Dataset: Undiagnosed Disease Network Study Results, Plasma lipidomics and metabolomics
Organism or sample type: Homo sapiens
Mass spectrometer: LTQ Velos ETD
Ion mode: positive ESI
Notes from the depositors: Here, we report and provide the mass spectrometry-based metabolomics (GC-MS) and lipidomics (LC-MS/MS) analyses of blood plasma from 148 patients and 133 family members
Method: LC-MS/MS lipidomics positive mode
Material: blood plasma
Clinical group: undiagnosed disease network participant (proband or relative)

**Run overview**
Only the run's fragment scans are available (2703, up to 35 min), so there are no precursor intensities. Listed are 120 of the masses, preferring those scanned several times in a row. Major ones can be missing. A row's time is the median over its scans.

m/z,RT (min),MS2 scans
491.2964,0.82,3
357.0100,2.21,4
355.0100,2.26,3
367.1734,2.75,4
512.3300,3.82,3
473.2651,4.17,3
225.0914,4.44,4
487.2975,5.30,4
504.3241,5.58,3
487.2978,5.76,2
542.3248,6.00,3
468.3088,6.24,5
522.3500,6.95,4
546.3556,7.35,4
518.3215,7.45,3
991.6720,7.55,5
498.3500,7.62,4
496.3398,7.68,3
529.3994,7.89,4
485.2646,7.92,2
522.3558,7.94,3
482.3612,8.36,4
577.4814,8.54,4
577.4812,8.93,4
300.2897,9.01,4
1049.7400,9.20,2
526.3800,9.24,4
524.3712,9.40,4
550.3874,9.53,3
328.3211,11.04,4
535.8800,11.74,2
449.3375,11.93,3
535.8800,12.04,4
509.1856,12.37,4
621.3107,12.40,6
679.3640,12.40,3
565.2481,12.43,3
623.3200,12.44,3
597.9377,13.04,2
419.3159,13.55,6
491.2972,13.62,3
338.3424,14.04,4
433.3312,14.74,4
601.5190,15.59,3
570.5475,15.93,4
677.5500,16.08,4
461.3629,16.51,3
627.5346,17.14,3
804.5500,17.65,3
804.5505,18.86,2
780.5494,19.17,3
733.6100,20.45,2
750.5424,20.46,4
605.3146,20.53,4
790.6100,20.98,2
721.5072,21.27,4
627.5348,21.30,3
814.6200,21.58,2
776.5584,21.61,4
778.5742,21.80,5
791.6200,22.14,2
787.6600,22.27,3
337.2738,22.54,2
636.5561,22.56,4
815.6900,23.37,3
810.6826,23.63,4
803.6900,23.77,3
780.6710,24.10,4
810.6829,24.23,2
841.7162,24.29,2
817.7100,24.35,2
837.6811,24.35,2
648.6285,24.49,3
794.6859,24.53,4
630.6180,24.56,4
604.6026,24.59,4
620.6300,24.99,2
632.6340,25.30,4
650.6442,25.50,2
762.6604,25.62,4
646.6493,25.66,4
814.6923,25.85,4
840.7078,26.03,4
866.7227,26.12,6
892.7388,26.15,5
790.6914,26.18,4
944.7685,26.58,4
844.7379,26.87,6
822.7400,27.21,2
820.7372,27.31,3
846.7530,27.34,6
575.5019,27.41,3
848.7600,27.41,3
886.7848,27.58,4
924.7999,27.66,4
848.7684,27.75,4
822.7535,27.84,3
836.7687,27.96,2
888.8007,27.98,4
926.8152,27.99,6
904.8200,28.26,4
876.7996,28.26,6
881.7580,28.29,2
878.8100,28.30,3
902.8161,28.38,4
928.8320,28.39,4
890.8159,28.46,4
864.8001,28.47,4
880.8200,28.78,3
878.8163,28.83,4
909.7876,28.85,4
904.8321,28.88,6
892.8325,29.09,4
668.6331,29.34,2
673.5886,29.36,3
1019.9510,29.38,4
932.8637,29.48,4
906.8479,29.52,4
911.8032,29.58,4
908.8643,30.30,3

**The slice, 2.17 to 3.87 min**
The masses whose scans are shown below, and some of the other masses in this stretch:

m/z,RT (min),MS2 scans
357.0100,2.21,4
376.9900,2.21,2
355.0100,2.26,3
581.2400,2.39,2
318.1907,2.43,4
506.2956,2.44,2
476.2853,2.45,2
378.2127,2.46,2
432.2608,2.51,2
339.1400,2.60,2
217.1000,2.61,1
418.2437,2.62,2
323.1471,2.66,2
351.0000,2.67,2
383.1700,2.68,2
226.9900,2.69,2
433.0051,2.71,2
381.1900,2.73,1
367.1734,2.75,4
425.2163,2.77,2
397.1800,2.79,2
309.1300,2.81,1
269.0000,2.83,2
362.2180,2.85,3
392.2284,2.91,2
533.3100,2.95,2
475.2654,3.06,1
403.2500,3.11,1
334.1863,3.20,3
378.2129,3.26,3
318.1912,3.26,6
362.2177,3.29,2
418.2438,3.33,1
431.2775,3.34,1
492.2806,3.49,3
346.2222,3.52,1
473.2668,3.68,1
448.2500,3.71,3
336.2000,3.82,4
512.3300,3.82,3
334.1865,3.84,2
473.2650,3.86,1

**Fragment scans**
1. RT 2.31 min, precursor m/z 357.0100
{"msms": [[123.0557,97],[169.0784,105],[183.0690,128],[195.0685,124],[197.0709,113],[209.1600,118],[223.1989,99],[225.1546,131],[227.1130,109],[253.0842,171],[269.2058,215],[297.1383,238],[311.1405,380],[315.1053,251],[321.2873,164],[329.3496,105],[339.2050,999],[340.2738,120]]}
Fragments with one fitting formula: 123.0557 C6H7N2O+.

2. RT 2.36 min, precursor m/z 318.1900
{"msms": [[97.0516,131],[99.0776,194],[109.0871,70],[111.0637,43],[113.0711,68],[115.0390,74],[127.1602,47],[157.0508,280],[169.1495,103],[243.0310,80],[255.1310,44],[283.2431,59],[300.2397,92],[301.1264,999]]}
Composition C15H28NO6+; not identified further. This scan alone may not settle the call. Some main peaks are unassigned, so the spectrum may be mixed.

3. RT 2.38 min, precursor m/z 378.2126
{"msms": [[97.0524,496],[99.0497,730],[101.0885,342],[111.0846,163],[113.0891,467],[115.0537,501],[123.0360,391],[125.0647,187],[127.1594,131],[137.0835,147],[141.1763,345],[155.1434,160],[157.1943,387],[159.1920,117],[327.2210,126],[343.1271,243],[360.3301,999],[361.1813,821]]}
Fragments with one fitting formula: 157.1943 C11H25+, 155.1434 C10H19O+, 115.0537 C9H7+.

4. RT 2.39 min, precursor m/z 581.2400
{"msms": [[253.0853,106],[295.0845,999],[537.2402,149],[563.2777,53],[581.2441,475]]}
Best ion formula, uncertain: C33H33N4O6+. This scan alone may not settle the call. Confidence 0.73.
Assigned peaks:
  253.0853 C16H13O3+
  295.0845 C17H13NO4+•
  581.2441 C33H33N4O6+ (precursor)

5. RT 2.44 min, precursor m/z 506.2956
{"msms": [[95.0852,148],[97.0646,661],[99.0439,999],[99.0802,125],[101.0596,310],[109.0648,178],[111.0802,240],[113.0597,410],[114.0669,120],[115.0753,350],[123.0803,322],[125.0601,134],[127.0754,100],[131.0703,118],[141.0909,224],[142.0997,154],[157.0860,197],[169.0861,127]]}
Candidate ion formulas, none certain: C24H44NO10+ 0.81; C28H44NO5S+ 0.10. Under C24H44NO10+: assigned product ions: 169.0861 C9H13O3+, 157.0860 C8H13O3+, 141.0909 C8H13O2+, 131.0703 C6H11O3+, 127.0754 C7H11O2+, 125.0601 C7H9O2+, 123.0803 C8H11O+, 115.0753 C6H11O2+, 113.0597 C6H9O2+, 111.0802 C7H11O+, 109.0648 C7H9O+, 101.0596 C5H9O2+, 99.0802 C6H11O+, 99.0439 C5H7O2+, 97.0646 C6H9O+, 95.0852 C7H11+.

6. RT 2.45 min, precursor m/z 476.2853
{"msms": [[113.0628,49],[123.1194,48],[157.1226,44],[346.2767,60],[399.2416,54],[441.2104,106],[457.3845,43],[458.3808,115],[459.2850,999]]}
Best ion formula, uncertain: C23H42NO9+. This scan alone may not settle the call. Confidence 0.73.
Assigned peaks:
  157.1226 C9H17O2+
  459.2850 C23H41NO8+•

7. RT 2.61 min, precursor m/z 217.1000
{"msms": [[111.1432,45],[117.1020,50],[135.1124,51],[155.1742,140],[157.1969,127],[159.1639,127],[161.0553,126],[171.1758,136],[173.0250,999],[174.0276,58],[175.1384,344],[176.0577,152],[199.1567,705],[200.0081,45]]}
Fragments with one fitting formula: 117.1020 C5H13N2O+.

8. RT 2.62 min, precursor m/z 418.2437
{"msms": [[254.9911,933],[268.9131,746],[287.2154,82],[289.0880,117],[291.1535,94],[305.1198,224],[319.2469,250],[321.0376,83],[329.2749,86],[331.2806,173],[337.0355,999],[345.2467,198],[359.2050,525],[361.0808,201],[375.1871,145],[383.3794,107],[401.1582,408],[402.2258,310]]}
Best ion formula, uncertain: C20H36NO8+. This scan alone may not settle the call. Some main peaks are unassigned, so the spectrum may be mixed.

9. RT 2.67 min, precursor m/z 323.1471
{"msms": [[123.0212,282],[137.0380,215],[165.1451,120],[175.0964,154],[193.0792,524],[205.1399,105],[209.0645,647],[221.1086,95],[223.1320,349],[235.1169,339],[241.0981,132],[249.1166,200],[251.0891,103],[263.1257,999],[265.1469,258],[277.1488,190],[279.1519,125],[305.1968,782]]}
Best ion formula, uncertain: C15H24NaO6+. This scan alone may not settle the call.

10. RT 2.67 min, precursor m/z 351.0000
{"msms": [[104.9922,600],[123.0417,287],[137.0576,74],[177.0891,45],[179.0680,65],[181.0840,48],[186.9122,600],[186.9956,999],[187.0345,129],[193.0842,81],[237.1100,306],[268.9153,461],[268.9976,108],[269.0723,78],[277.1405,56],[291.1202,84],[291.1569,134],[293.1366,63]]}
Likely salt cluster ion: C8H12O8Na5+. This scan alone may not settle the call. Confidence 0.85.

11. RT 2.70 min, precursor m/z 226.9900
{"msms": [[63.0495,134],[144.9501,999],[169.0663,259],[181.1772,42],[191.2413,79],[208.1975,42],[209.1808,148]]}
Reads as inorganic or metal-containing ion. This scan alone may not settle the call. Confidence 0.78.

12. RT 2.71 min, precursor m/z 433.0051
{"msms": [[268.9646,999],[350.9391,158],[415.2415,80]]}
Reads as inorganic or metal-containing ion. Confidence 0.80.

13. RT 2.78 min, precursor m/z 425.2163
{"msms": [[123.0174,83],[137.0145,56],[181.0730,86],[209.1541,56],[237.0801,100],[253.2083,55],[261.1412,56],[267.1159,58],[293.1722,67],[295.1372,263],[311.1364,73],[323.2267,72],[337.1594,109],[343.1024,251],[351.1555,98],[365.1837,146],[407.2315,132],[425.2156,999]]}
Composition C20H34NaO8+; not identified further. This scan alone may not settle the call.

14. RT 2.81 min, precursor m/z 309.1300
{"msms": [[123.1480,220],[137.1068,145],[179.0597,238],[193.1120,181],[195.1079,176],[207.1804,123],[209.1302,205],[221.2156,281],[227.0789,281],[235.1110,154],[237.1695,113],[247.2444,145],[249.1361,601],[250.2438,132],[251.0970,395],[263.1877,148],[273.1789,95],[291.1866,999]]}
Composition C14H22NaO6+; not identified further. This scan alone may not settle the call.

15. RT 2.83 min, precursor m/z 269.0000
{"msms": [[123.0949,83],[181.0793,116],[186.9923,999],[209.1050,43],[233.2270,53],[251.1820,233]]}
Best ion formula, uncertain: C10H7Cl2N4O+. This scan alone may not settle the call. Confidence 0.58.

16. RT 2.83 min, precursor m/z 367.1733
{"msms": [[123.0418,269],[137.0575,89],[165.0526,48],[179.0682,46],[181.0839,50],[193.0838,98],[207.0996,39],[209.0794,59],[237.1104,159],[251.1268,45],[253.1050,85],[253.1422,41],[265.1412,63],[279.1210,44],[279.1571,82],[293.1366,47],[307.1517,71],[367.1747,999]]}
Ion C17H28NaO7+, likely [M+Na]+ of C17H28O7; structure open. Confidence 0.84.
Assigned peaks:
  123.0418 C5H8NaO2+
  137.0575 C6H10NaO2+
  165.0526 C7H10NaO3+
  179.0682 C8H12NaO3+
  181.0839 C8H14NaO3+
  193.0838 C9H14NaO3+
  207.0996 C10H16NaO3+
  209.0794 C9H14NaO4+
  237.1104 C11H18NaO4+
  253.1050 C11H18NaO5+
  265.1412 C13H22NaO4+
  279.1210 C13H20NaO5+
  279.1571 C14H24NaO4+
  293.1366 C14H22NaO5+
  307.1517 C15H24NaO5+
  367.1747 C17H28NaO7+ (precursor)

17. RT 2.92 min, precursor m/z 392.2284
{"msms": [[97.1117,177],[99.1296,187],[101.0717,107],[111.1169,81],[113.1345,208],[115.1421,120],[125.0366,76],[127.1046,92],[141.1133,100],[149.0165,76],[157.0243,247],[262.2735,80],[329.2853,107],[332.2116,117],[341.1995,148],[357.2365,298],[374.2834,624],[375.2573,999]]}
Fragments with one fitting formula: 141.1133 C6H13N4+, 111.1169 C8H15+, 101.0717 C4H9N2O+.

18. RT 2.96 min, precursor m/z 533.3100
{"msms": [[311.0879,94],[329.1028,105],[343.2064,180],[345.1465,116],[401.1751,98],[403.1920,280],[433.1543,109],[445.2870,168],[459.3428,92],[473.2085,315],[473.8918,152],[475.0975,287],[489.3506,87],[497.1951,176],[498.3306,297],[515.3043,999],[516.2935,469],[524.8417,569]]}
Best ion formula, uncertain: C30H45O8+.

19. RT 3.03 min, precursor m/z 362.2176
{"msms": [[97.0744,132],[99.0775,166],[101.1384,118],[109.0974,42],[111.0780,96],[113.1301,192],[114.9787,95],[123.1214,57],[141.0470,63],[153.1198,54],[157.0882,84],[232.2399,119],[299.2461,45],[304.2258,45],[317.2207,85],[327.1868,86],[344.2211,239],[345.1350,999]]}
Composition C17H32NO7+; not identified further. This scan alone may not settle the call. Some main peaks are unassigned, so the spectrum may be mixed.

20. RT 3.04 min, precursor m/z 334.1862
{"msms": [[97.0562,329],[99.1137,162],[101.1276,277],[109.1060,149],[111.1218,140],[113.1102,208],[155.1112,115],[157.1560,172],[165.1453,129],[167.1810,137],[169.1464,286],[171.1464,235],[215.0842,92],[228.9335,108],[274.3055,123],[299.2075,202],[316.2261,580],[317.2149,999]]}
Composition C15H28NO7+; not identified further. This scan alone may not settle the call. Some main peaks are unassigned, so the spectrum may be mixed.

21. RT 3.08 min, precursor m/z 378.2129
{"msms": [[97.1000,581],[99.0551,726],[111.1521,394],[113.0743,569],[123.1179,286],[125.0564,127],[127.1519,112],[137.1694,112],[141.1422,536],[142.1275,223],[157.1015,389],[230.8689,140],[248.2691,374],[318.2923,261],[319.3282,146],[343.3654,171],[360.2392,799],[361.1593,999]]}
Best ion formula, uncertain: C17H32NO8+. This scan alone may not settle the call. Some main peaks are unassigned, so the spectrum may be mixed.

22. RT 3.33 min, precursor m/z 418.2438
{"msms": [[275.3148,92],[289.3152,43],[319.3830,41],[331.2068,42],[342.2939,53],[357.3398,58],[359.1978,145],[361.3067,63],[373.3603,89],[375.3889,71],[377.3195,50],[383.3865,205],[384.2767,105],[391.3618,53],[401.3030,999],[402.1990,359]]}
Composition C20H36NO8+; not identified further. This scan alone may not settle the call. Some main peaks are unassigned, so the spectrum may be mixed.

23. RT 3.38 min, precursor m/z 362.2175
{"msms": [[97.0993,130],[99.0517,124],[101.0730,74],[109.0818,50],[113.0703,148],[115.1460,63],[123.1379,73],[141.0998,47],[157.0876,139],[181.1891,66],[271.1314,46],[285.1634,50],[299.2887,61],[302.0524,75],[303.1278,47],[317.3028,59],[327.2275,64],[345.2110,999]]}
Composition C17H32NO7+; not identified further. This scan alone may not settle the call.

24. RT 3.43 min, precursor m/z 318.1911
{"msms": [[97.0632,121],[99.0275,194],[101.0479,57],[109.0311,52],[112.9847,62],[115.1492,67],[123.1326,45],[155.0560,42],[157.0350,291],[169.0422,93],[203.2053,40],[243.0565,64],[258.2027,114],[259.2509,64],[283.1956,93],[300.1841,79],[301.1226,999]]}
Composition C15H28NO6+; not identified further. This scan alone may not settle the call.

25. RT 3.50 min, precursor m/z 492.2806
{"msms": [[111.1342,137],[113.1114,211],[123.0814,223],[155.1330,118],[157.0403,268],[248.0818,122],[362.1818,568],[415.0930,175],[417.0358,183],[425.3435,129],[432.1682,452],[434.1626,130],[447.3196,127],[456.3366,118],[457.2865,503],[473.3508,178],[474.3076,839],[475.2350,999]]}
Composition C23H42NO10+; not identified further. This scan alone may not settle the call.

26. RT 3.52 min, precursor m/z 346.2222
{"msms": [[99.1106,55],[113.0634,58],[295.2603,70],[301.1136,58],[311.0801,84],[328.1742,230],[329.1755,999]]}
Composition C17H32NO6+; not identified further. This scan alone may not settle the call. Some main peaks are unassigned, so the spectrum may be mixed.

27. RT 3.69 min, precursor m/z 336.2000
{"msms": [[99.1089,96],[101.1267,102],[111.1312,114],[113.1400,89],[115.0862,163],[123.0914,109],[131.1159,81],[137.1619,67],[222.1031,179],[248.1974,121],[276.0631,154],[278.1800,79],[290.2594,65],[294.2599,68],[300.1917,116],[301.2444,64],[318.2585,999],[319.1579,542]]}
Fragments with one fitting formula: 123.0914 C7H11N2+, 115.0862 C5H11N2O+.

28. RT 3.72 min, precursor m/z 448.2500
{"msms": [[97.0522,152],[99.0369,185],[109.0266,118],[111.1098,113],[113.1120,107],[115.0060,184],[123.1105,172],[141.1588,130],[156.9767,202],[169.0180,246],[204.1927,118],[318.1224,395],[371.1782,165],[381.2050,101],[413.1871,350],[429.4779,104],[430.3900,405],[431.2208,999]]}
Not annotated.

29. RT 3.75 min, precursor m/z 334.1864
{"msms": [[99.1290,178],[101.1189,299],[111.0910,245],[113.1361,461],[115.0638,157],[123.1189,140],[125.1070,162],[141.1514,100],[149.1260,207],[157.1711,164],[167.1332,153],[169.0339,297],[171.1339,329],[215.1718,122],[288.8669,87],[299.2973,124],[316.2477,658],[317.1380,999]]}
Composition C15H28NO7+; not identified further. This scan alone may not settle the call. Some main peaks are unassigned, so the spectrum may be mixed.

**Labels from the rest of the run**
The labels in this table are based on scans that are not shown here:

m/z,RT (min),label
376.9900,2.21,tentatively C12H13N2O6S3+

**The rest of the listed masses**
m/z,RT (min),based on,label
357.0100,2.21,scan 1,not assigned
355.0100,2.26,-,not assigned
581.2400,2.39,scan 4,tentatively C33H33N4O6+
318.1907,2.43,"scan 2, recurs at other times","probably C15H28NO6+ (the spectrum may be mixed) (perhaps background, or a peak's tail)"
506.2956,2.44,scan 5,not assigned
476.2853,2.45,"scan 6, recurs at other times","tentatively C23H42NO9+ (perhaps background, or a peak's tail)"
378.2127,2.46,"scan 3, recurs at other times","not assigned (perhaps background, or a peak's tail)"
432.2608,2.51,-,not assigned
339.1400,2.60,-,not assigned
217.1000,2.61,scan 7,not assigned
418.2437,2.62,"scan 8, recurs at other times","tentatively C20H36NO8+ (the spectrum may be mixed) (perhaps background, or a peak's tail)"
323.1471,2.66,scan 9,tentatively C15H24NaO6+
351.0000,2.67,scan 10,probably a salt cluster ion
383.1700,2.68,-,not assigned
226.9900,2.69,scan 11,probably an inorganic or metal-containing ion
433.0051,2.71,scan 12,probably an inorganic or metal-containing ion
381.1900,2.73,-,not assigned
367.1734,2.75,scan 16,probably C17H28O7 [M+Na]+
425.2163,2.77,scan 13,probably C20H34NaO8+
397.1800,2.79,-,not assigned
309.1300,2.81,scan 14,probably C14H22NaO6+
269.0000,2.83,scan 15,tentatively C10H7Cl2N4O+
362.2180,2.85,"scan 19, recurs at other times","probably C17H32NO7+ (the spectrum may be mixed) (perhaps background, or a peak's tail)"
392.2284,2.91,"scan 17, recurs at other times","not assigned (perhaps background, or a peak's tail)"
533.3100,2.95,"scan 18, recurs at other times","tentatively C30H45O8+ (perhaps background, or a peak's tail)"
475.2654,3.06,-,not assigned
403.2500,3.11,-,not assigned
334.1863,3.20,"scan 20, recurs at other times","probably C15H28NO7+ (the spectrum may be mixed) (perhaps background, or a peak's tail)"
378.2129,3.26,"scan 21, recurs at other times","tentatively C17H32NO8+ (the spectrum may be mixed) (perhaps background, or a peak's tail)"
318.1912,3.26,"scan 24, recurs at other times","probably C15H28NO6+ (perhaps background, or a peak's tail)"
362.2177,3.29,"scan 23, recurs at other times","probably C17H32NO7+ (perhaps background, or a peak's tail)"
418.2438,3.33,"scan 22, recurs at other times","probably C20H36NO8+ (the spectrum may be mixed) (perhaps background, or a peak's tail)"
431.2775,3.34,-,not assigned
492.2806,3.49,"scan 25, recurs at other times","probably C23H42NO10+ (perhaps background, or a peak's tail)"
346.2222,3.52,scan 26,probably C17H32NO6+ (the spectrum may be mixed)
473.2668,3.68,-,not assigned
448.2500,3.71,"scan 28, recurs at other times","not assigned (perhaps background, or a peak's tail)"
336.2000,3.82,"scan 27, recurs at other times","not assigned (perhaps background, or a peak's tail)"
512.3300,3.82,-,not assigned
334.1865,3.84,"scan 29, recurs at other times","probably C15H28NO7+ (the spectrum may be mixed) (perhaps background, or a peak's tail)"
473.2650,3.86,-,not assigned